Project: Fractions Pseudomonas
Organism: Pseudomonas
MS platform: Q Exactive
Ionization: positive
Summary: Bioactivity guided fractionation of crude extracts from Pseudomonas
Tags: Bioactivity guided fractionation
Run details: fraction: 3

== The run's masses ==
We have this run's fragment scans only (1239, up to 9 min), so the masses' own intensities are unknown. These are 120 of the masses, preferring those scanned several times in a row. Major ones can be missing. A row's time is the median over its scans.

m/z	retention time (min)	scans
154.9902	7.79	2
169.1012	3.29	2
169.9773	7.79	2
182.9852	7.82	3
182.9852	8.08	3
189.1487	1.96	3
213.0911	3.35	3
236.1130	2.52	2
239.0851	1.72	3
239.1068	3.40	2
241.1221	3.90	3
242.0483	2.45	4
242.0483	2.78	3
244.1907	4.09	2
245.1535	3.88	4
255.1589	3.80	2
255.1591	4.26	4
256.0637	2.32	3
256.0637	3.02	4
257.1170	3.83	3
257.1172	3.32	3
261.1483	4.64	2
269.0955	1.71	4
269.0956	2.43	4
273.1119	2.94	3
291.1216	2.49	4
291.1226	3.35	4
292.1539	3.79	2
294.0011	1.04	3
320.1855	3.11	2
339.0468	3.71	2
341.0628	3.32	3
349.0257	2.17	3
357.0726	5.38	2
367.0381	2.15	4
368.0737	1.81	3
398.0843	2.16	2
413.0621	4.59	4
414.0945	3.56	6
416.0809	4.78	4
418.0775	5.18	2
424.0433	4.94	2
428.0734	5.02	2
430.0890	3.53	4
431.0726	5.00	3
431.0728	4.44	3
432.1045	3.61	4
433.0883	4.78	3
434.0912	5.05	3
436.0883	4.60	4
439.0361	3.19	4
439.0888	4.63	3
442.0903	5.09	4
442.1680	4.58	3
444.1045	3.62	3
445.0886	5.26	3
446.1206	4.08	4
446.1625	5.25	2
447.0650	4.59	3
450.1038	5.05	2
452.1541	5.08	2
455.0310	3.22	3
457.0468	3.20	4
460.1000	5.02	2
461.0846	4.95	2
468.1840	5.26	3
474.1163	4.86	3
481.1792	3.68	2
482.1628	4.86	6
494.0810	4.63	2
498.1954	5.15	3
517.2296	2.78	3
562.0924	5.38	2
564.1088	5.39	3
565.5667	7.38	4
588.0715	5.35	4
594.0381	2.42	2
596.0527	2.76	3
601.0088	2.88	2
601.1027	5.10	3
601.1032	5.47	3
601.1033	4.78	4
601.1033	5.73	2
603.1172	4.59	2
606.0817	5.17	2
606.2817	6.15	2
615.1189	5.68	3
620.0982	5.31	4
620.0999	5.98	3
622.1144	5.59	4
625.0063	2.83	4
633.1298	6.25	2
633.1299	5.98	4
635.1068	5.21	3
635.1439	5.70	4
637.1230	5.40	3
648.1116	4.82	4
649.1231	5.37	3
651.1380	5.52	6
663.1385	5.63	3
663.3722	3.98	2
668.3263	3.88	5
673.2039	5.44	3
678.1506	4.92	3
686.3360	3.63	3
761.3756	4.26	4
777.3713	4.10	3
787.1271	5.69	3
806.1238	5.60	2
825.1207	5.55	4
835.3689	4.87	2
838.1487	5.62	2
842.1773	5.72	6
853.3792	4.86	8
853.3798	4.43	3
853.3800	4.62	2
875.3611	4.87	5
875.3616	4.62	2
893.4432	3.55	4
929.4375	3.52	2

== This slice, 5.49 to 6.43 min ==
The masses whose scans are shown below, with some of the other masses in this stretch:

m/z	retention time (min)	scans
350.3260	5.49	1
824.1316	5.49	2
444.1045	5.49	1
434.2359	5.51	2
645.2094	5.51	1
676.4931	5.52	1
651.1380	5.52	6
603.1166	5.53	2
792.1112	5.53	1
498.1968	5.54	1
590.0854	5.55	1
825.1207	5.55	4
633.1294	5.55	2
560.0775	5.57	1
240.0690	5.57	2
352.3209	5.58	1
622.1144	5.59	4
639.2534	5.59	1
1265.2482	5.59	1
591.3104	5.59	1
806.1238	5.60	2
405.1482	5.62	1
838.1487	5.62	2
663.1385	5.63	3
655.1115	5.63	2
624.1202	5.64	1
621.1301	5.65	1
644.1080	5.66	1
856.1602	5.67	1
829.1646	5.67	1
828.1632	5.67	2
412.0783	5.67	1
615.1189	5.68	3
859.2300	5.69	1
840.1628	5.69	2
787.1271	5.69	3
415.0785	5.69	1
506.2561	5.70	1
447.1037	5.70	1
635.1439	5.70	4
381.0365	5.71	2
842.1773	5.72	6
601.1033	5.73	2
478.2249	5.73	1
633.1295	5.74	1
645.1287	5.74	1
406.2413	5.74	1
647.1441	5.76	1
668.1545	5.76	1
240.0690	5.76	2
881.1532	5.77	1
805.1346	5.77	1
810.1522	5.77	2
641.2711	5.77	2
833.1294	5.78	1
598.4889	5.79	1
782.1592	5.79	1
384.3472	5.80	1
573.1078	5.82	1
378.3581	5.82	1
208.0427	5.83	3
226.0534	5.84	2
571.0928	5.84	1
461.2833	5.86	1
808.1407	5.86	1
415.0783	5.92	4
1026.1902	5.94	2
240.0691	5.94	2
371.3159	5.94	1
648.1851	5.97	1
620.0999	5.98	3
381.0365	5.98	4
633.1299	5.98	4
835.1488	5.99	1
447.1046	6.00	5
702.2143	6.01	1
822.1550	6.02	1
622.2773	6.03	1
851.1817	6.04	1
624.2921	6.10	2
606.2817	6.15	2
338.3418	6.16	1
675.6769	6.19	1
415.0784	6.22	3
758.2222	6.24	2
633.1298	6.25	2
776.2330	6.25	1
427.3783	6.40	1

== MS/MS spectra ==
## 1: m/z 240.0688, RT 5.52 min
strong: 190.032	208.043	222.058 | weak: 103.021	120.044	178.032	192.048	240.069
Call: C11H14NO3S+; most likely C11H13NO3S as [M+H]+. No structure assigned. Confidence 0.97.
Assigned peaks: 103.021: C4H7OS+; 120.044: C7H6NO+; 178.032: C9H8NOS+; 190.032: C10H8NOS+; 208.043: C10H10NO2S+; 222.058: C11H12NO2S+; 240.069: C11H14NO3S+ (precursor)
Candidates for C11H13NO3S [M+H]+, with the chance of each: COC(O)C1CSC(c2ccccc2O)=N1 (in silico) (9%); COCC1(O)CSC(c2ccccc2O)=N1 (in silico) (4%); COC1(CO)CSC(c2ccccc2O)=N1 (in silico) (3%); COC1SC(c2ccccc2O)=NC1CO (in silico) (3%); none of these (81%)

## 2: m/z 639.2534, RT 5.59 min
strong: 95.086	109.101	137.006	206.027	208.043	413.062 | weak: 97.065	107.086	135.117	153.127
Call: Small ions: 153.127 C10H17O+, 135.117 C10H15+, 109.101 C8H13+, 107.086 C8H11+, 97.065 C6H9O+, 95.086 C7H11+. No confident formula. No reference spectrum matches.

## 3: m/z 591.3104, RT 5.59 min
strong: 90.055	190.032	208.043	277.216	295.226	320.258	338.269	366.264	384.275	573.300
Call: Neutral losses: H2O to 573.300. Small ions: 90.055 C3H8NO2+. Candidate ion formulas, none certain: C31H47N2O7S+, score 0.45. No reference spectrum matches.

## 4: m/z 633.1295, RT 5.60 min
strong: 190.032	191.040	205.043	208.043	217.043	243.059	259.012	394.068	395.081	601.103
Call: Best ion formula, uncertain: C31H29N4O5S3+. Confidence 0.67.
Assigned peaks: 190.032: C10H8NOS+; 191.040: C10H9NOS+•; 205.043: C10H9N2OS+; 208.043: C10H10NO2S+; 601.103: C30H25N4O4S3+

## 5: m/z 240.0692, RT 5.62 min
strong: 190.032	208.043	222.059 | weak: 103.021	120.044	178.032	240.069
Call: C11H14NO3S+; most likely C11H13NO3S as [M+H]+. No structure assigned. Confidence 0.97.
Assigned peaks: 103.021: C4H7OS+; 120.044: C7H6NO+; 178.032: C9H8NOS+; 190.032: C10H8NOS+; 208.043: C10H10NO2S+; 222.059: C11H12NO2S+; 240.069: C11H14NO3S+ (precursor)
Candidates for C11H13NO3S [M+H]+, with the chance of each: COC(O)C1CSC(c2ccccc2O)=N1 (in silico) (9%); COCC1(O)CSC(c2ccccc2O)=N1 (in silico) (4%); COC1(CO)CSC(c2ccccc2O)=N1 (in silico) (3%); COC1SC(c2ccccc2O)=NC1CO (in silico) (3%); none of these (81%)

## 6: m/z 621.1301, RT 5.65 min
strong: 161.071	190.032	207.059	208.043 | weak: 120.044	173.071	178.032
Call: Level 4: C16H33N2O21S+.
Assigned peaks: 120.044: C7H6NO+; 161.071: C9H9N2O+; 178.032: C9H8NOS+; 190.032: C10H8NOS+; 207.059: C10H11N2OS+; 208.043: C10H10NO2S+

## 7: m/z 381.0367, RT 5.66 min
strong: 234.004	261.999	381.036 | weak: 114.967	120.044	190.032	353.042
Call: Best ion formula, uncertain: C19H13N2O3S2+. Confidence 0.67.
Assigned peaks: 114.967: C4H3S2+; 234.004: C11H8NOS2+; 261.999: C12H8NO2S2+; 381.036: C19H13N2O3S2+ (precursor)

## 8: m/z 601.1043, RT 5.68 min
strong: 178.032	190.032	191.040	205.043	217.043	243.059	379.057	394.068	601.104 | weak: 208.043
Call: Best ion formula, uncertain: C30H25N4O4S3+. Confidence 0.71.
Assigned peaks: 178.032: C9H8NOS+; 190.032: C10H8NOS+; 191.040: C10H9NOS+•; 205.043: C10H9N2OS+; 208.043: C10H10NO2S+; 601.104: C30H25N4O4S3+ (precursor)

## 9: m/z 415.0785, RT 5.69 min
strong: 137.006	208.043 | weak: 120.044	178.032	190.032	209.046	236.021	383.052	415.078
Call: Best ion formula, uncertain: C20H19N2O4S2+. Confidence 0.77.
Assigned peaks: 120.044: C7H6NO+; 137.006: C7H5OS+; 178.032: C9H8NOS+; 190.032: C10H8NOS+; 208.043: C10H10NO2S+; 383.052: C19H15N2O3S2+; 415.078: C20H19N2O4S2+ (precursor)

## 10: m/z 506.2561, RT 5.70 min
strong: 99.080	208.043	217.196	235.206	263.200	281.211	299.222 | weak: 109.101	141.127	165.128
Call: Candidate ion formulas, none certain: C27H40NO6S+, score 0.69; C30H36NO6+, score 0.30. If right, neutral C27H39NO6S, [M+H]+. Assuming C27H40NO6S+: assigned ions: 299.222 C17H31O4+, 281.211 C17H29O3+, 263.200 C17H27O2+, 235.206 C16H27O+, 217.196 C16H25+, 208.043 C10H10NO2S+, 165.128 C11H17O+, 141.127 C9H17O+, 109.101 C8H13+, 99.080 C6H11O+. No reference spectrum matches.

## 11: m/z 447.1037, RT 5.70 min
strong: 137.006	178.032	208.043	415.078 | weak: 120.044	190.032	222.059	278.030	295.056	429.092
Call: C21H23N2O5S2+; most likely C21H22N2O5S2 as [M+H]+. No structure assigned. Confidence 0.99.
Assigned peaks: 120.044: C7H6NO+; 137.006: C7H5OS+; 178.032: C9H8NOS+; 190.032: C10H8NOS+; 208.043: C10H10NO2S+; 222.059: C11H12NO2S+; 278.030: C13H12NO2S2+; 295.056: C13H15N2O2S2+; 415.078: C20H19N2O4S2+; 429.092: C21H21N2O4S2+

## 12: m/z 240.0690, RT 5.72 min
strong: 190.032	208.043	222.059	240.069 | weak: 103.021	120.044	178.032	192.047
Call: C11H14NO3S+; most likely C11H13NO3S as [M+H]+. No structure assigned. Confidence 0.97.
Assigned peaks: 103.021: C4H7OS+; 120.044: C7H6NO+; 178.032: C9H8NOS+; 190.032: C10H8NOS+; 208.043: C10H10NO2S+; 222.059: C11H12NO2S+; 240.069: C11H14NO3S+ (precursor)
Candidates for C11H13NO3S [M+H]+, with the chance of each: COC(O)C1CSC(c2ccccc2O)=N1 (in silico) (9%); COCC1(O)CSC(c2ccccc2O)=N1 (in silico) (4%); COC1(CO)CSC(c2ccccc2O)=N1 (in silico) (3%); COC1SC(c2ccccc2O)=NC1CO (in silico) (3%); none of these (81%)

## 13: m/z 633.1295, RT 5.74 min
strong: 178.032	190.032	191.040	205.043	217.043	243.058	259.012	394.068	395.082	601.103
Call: Best ion formula, uncertain: C31H29N4O5S3+. Confidence 0.67.
Assigned peaks: 178.032: C9H8NOS+; 190.032: C10H8NOS+; 191.040: C10H9NOS+•; 205.043: C10H9N2OS+; 601.103: C30H25N4O4S3+

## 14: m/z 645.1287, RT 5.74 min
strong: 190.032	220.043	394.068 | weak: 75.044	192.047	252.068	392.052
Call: Small ions: 75.044 C3H7O2+. No confident formula. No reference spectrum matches.

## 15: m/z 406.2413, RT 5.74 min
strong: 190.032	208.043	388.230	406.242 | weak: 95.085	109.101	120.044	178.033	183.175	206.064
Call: Ion C23H36NO3S+; neutral C23H35NO3S, RDBE 7; structure open.
Assigned peaks: 95.085: C7H11+; 109.101: C8H13+; 120.044: C7H6NO+; 178.033: C9H8NOS+; 183.175: C12H23O+; 190.032: C10H8NOS+; 206.064: C11H12NOS+; 208.043: C10H10NO2S+; 388.230: C23H34NO2S+; 406.242: C23H36NO3S+ (precursor)

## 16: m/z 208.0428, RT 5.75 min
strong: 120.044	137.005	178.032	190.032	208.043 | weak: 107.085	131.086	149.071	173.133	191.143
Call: Ion formula C10H10NO2S+; adduct and structure open. This ion alone may not settle the call. Confidence 0.97.
Assigned peaks: 120.044: C7H6NO+; 137.005: C7H5OS+; 178.032: C9H8NOS+; 190.032: C10H8NOS+; 208.043: C10H10NO2S+ (precursor)

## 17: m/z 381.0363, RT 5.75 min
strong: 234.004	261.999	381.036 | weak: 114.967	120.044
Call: Best ion formula, uncertain: C19H13N2O3S2+. Confidence 0.67.
Assigned peaks: 114.967: C4H3S2+; 234.004: C11H8NOS2+; 261.999: C12H8NO2S2+; 381.036: C19H13N2O3S2+ (precursor)

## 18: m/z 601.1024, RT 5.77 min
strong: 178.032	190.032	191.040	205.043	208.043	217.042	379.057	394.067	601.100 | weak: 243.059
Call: Best ion formula, uncertain: C30H25N4O4S3+. Confidence 0.71.
Assigned peaks: 178.032: C9H8NOS+; 190.032: C10H8NOS+; 191.040: C10H9NOS+•; 205.043: C10H9N2OS+; 208.043: C10H10NO2S+; 601.100: C30H25N4O4S3+ (precursor)

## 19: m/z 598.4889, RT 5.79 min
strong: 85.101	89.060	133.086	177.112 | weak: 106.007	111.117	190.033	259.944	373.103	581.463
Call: [M+NH4]+ of C31H64O9; a weak lead is CCCCCCCCCCCCCCCOCCOCCOCCOCCOCCOCCOCCOCCO or something close to it. Confidence 0.66. Class: Organooxygen compounds.
Assigned peaks: 85.101: C6H13+; 111.117: C8H15+

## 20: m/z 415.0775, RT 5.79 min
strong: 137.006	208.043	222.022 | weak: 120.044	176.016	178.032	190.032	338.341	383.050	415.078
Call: Best ion formula, uncertain: C20H19N2O4S2+. A better scan would help confirm this. Confidence 0.74.
Assigned peaks: 120.044: C7H6NO+; 137.006: C7H5OS+; 176.016: C9H6NOS+; 178.032: C9H8NOS+; 190.032: C10H8NOS+; 208.043: C10H10NO2S+; 222.022: C10H8NO3S+; 383.050: C19H15N2O3S2+; 415.078: C20H19N2O4S2+ (precursor)

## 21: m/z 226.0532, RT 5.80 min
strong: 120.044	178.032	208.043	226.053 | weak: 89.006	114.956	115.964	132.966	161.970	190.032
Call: Ion formula C10H12NO3S+; adduct and structure open. Confidence 0.99.
Assigned peaks: 120.044: C7H6NO+; 178.032: C9H8NOS+; 190.032: C10H8NOS+; 208.043: C10H10NO2S+; 226.053: C10H12NO3S+ (precursor)

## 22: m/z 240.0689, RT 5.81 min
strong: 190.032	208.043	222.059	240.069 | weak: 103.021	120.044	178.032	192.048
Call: C11H14NO3S+; most likely C11H13NO3S as [M+H]+. No structure assigned. Confidence 0.97.
Assigned peaks: 103.021: C4H7OS+; 120.044: C7H6NO+; 178.032: C9H8NOS+; 190.032: C10H8NOS+; 208.043: C10H10NO2S+; 222.059: C11H12NO2S+; 240.069: C11H14NO3S+ (precursor)
Candidates for C11H13NO3S [M+H]+, with the chance of each: COC(O)C1CSC(c2ccccc2O)=N1 (in silico) (9%); COCC1(O)CSC(c2ccccc2O)=N1 (in silico) (4%); COC1(CO)CSC(c2ccccc2O)=N1 (in silico) (3%); COC1SC(c2ccccc2O)=NC1CO (in silico) (3%); none of these (81%)

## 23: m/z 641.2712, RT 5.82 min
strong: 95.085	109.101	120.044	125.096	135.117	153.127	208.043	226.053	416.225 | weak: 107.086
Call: Small ions: 135.117 C10H15+, 125.096 C8H13O+, 109.101 C8H13+, 107.086 C8H11+, 95.085 C7H11+. No confident formula. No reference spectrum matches.

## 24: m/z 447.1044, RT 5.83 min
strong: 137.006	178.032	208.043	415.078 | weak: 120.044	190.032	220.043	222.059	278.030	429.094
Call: C21H23N2O5S2+; most likely C21H22N2O5S2 as [M+H]+. No structure assigned. Confidence 0.99.
Assigned peaks: 120.044: C7H6NO+; 137.006: C7H5OS+; 178.032: C9H8NOS+; 190.032: C10H8NOS+; 208.043: C10H10NO2S+; 220.043: C11H10NO2S+; 222.059: C11H12NO2S+; 278.030: C13H12NO2S2+; 415.078: C20H19N2O4S2+; 429.094: C21H21N2O4S2+

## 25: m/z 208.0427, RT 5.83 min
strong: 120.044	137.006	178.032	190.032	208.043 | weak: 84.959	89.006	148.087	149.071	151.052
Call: Ion formula C10H10NO2S+; adduct and structure open. Confidence 1.00.
Assigned peaks: 120.044: C7H6NO+; 137.006: C7H5OS+; 178.032: C9H8NOS+; 190.032: C10H8NOS+; 208.043: C10H10NO2S+ (precursor)

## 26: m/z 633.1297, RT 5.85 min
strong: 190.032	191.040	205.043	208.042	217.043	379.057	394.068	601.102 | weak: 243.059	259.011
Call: Best ion formula, uncertain: C31H29N4O5S3+. Confidence 0.67.
Assigned peaks: 190.032: C10H8NOS+; 191.040: C10H9NOS+•; 205.043: C10H9N2OS+; 208.042: C10H10NO2S+; 259.011: C11H7N4S2+; 601.102: C30H25N4O4S3+

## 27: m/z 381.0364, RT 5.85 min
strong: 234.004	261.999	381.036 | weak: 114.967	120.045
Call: Best ion formula, uncertain: C19H13N2O3S2+. Confidence 0.67.
Assigned peaks: 114.967: C4H3S2+; 234.004: C11H8NOS2+; 261.999: C12H8NO2S2+; 381.036: C19H13N2O3S2+ (precursor)

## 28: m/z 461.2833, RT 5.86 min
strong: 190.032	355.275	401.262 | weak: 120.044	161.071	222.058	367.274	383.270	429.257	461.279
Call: Neutral losses: CH4O to 429.257, C2H4O2 to 401.262. Candidate ion formulas, none certain: C26H41N2O3S+, score 0.59. If right, neutral C26H40N2O3S, [M+H]+. Assuming C26H41N2O3S+: fragment formulas: 429.257 C25H37N2O2S+, 401.262 C24H37N2OS+, 383.270 C24H35N2O2+, 355.275 C23H35N2O+, 222.058 C11H12NO2S+, 190.032 C10H8NOS+. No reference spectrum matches.

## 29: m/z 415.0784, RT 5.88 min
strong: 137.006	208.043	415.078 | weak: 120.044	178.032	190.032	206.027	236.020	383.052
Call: Best ion formula, uncertain: C20H19N2O4S2+. Confidence 0.77.
Assigned peaks: 120.044: C7H6NO+; 137.006: C7H5OS+; 178.032: C9H8NOS+; 190.032: C10H8NOS+; 208.043: C10H10NO2S+; 383.052: C19H15N2O3S2+; 415.078: C20H19N2O4S2+ (precursor)

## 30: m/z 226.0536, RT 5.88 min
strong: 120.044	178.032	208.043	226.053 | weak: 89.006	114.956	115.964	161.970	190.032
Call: C10H12NO3S+; most likely C10H11NO3S as [M+H]+. No structure assigned. Confidence 0.96.
Assigned peaks: 120.044: C7H6NO+; 178.032: C9H8NOS+; 190.032: C10H8NOS+; 208.043: C10H10NO2S+; 226.053: C10H12NO3S+ (precursor)
Candidates for C10H11NO3S [M+H]+, with the chance of each: OCC1N=C(c2ccccc2O)SC1O (in silico) (5%); Oc1ccccc1C1=NC(C(O)O)CS1 (in silico) (4%); OCC1(O)CSC(c2ccccc2O)=N1 (in silico) (3%); none of these (88%)

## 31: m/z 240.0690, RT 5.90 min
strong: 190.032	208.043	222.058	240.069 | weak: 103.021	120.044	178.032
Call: Ion formula C11H14NO3S+; adduct and structure open. Confidence 1.00.
Assigned peaks: 103.021: C4H7OS+; 120.044: C7H6NO+; 178.032: C9H8NOS+; 190.032: C10H8NOS+; 208.043: C10H10NO2S+; 222.058: C11H12NO2S+; 240.069: C11H14NO3S+ (precursor)

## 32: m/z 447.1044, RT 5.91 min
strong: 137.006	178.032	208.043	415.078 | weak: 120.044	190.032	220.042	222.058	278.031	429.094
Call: C21H23N2O5S2+; most likely C21H22N2O5S2 as [M+H]+. No structure assigned. Confidence 0.99.
Assigned peaks: 120.044: C7H6NO+; 137.006: C7H5OS+; 178.032: C9H8NOS+; 190.032: C10H8NOS+; 208.043: C10H10NO2S+; 222.058: C11H12NO2S+; 278.031: C13H12NO2S2+; 415.078: C20H19N2O4S2+; 429.094: C21H21N2O4S2+

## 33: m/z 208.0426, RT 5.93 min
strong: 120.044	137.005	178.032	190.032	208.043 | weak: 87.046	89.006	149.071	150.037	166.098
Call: Ion formula C10H10NO2S+; adduct and structure open. Confidence 1.00.
Assigned peaks: 89.006: C3H5OS+; 120.044: C7H6NO+; 137.005: C7H5OS+; 178.032: C9H8NOS+; 190.032: C10H8NOS+; 208.043: C10H10NO2S+ (precursor)

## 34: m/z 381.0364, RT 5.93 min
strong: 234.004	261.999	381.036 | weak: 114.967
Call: Best ion formula, uncertain: C19H13N2O3S2+. Confidence 0.67.
Assigned peaks: 114.967: C4H3S2+; 234.004: C11H8NOS2+; 261.999: C12H8NO2S2+; 381.036: C19H13N2O3S2+ (precursor)

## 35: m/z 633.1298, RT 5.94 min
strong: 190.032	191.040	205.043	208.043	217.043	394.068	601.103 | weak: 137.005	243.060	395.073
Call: Best ion formula, uncertain: C31H29N4O5S3+. Confidence 0.67.
Assigned peaks: 137.005: C7H5OS+; 190.032: C10H8NOS+; 191.040: C10H9NOS+•; 205.043: C10H9N2OS+; 208.043: C10H10NO2S+; 601.103: C30H25N4O4S3+

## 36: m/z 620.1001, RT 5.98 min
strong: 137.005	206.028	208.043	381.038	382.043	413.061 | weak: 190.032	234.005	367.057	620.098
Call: Best ion formula, uncertain: C30H26N3O6S3+. Confidence 0.55.
Assigned peaks: 137.005: C7H5OS+; 190.032: C10H8NOS+; 206.028: C10H8NO2S+; 208.043: C10H10NO2S+; 234.005: C11H8NOS2+; 382.043: C16H16NO6S2+; 620.098: C30H26N3O6S3+ (precursor)

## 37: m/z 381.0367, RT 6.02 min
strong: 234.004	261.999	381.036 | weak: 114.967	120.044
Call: Best ion formula, uncertain: C19H13N2O3S2+. Confidence 0.67.
Assigned peaks: 114.967: C4H3S2+; 234.004: C11H8NOS2+; 261.999: C12H8NO2S2+; 381.036: C19H13N2O3S2+ (precursor)

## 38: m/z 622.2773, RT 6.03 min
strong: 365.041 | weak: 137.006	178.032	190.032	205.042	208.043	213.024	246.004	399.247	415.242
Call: Candidate ion formulas, none certain: C34H44N3O4S2+, score 0.17. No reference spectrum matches.

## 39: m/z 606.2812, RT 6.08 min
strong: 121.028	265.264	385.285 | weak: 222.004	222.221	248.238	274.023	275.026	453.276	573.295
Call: Candidate ion formulas, none certain: C33H40N3O8+, score 0.08. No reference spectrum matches.

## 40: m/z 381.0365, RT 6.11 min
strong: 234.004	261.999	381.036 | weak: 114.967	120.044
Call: Best ion formula, uncertain: C19H13N2O3S2+. Confidence 0.67.
Assigned peaks: 114.967: C4H3S2+; 234.004: C11H8NOS2+; 261.999: C12H8NO2S2+; 381.036: C19H13N2O3S2+ (precursor)

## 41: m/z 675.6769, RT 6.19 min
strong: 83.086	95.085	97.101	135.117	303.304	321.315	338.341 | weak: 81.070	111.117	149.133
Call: Ion formula C44H87N2O2+; adduct and structure open. Confidence 0.99. Class: Fatty Acyls.
Assigned peaks: 81.070: C6H9+; 83.086: C6H11+; 95.085: C7H11+; 97.101: C7H13+; 111.117: C8H15+; 135.117: C10H15+; 149.133: C11H17+; 303.304: C22H39+; 321.315: C22H41O+; 338.341: C22H44NO+

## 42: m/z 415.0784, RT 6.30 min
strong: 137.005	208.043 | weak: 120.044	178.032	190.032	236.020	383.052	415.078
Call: Best ion formula, uncertain: C20H19N2O4S2+. Confidence 0.77.
Assigned peaks: 120.044: C7H6NO+; 137.005: C7H5OS+; 178.032: C9H8NOS+; 190.032: C10H8NOS+; 208.043: C10H10NO2S+; 415.078: C20H19N2O4S2+ (precursor)

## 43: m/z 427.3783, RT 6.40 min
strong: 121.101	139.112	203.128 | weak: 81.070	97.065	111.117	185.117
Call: C26H51O4+; most likely C26H50O4 as [M+H]+. No structure assigned. Confidence 0.97. Class: Fatty Acyls.
Assigned peaks: 81.070: C6H9+; 121.101: C9H13+; 139.112: C9H15O+; 185.117: C10H17O3+; 203.128: C10H19O4+

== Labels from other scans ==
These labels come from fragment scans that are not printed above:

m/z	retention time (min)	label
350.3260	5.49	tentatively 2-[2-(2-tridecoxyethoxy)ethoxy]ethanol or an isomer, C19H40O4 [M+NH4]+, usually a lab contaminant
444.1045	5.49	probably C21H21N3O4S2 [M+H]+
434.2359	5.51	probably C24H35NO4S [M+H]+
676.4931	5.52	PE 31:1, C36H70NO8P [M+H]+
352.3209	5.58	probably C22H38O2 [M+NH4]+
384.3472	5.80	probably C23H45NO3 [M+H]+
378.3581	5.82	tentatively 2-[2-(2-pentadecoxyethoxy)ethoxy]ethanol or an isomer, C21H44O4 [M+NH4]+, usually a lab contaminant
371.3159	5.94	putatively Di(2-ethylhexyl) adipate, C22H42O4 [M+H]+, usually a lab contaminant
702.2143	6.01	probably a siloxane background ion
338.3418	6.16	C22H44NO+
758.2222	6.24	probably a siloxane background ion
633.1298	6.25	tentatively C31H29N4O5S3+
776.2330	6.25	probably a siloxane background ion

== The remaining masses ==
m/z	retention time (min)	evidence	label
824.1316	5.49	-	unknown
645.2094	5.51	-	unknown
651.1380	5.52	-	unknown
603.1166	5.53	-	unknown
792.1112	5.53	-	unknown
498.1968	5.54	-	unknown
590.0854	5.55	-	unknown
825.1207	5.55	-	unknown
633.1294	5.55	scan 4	tentatively C31H29N4O5S3+
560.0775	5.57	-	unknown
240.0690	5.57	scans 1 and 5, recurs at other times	probably C11H13NO3S [M+H]+ (perhaps background, or a peak's tail)
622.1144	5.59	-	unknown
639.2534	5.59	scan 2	unknown
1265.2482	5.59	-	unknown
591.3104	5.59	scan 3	unknown
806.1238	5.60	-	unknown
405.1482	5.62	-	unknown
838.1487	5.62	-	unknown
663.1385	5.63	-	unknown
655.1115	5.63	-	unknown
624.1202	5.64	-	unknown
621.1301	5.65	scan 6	C16H33N2O21S+
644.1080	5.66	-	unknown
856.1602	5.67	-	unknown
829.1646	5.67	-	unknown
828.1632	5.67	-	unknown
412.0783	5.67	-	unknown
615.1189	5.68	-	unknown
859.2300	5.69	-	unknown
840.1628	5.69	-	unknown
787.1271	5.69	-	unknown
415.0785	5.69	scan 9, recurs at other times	tentatively C20H19N2O4S2+ (perhaps background, or a peak's tail)
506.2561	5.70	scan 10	unknown
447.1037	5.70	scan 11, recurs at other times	probably C21H22N2O5S2 [M+H]+ (perhaps background, or a peak's tail)
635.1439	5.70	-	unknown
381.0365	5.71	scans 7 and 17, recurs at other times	tentatively C19H13N2O3S2+ (perhaps background, or a peak's tail)
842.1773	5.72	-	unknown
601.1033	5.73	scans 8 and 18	tentatively C30H25N4O4S3+
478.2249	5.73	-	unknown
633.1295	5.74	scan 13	tentatively C31H29N4O5S3+
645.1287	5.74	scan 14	unknown
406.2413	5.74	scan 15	C23H36NO3S+
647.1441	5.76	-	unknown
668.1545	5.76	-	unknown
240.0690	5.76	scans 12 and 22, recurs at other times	probably C11H13NO3S [M+H]+ (perhaps background, or a peak's tail)
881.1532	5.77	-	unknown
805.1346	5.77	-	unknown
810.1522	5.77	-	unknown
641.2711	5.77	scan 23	unknown
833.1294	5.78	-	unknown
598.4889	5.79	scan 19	tentatively CCCCCCCCCCCCCCCOCCOCCOCCOCCOCCOCCOCCOCCO or an isomer, C31H64O9 [M+NH4]+, usually a lab contaminant
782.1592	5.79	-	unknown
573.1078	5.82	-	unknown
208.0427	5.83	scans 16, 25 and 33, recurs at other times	probably C10H10NO2S+ (perhaps background, or a peak's tail)
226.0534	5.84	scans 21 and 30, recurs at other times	probably C10H11NO3S [M+H]+ (perhaps background, or a peak's tail)
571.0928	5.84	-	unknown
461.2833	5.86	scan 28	unknown
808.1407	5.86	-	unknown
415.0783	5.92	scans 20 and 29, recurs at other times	tentatively C20H19N2O4S2+ (perhaps background, or a peak's tail)
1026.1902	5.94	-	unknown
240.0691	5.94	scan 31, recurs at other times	C11H14NO3S+ (perhaps background, or a peak's tail)
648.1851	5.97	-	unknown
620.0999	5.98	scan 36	tentatively C30H26N3O6S3+
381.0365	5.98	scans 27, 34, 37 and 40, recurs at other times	tentatively C19H13N2O3S2+ (perhaps background, or a peak's tail)
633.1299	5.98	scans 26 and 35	tentatively C31H29N4O5S3+
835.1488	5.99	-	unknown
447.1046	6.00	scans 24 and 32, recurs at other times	probably C21H22N2O5S2 [M+H]+ (perhaps background, or a peak's tail)
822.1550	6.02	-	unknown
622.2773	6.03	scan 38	unknown
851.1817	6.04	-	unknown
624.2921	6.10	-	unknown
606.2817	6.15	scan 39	unknown
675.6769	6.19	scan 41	C44H87N2O2+
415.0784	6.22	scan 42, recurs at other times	tentatively C20H19N2O4S2+ (perhaps background, or a peak's tail)
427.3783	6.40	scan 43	probably C26H50O4 [M+H]+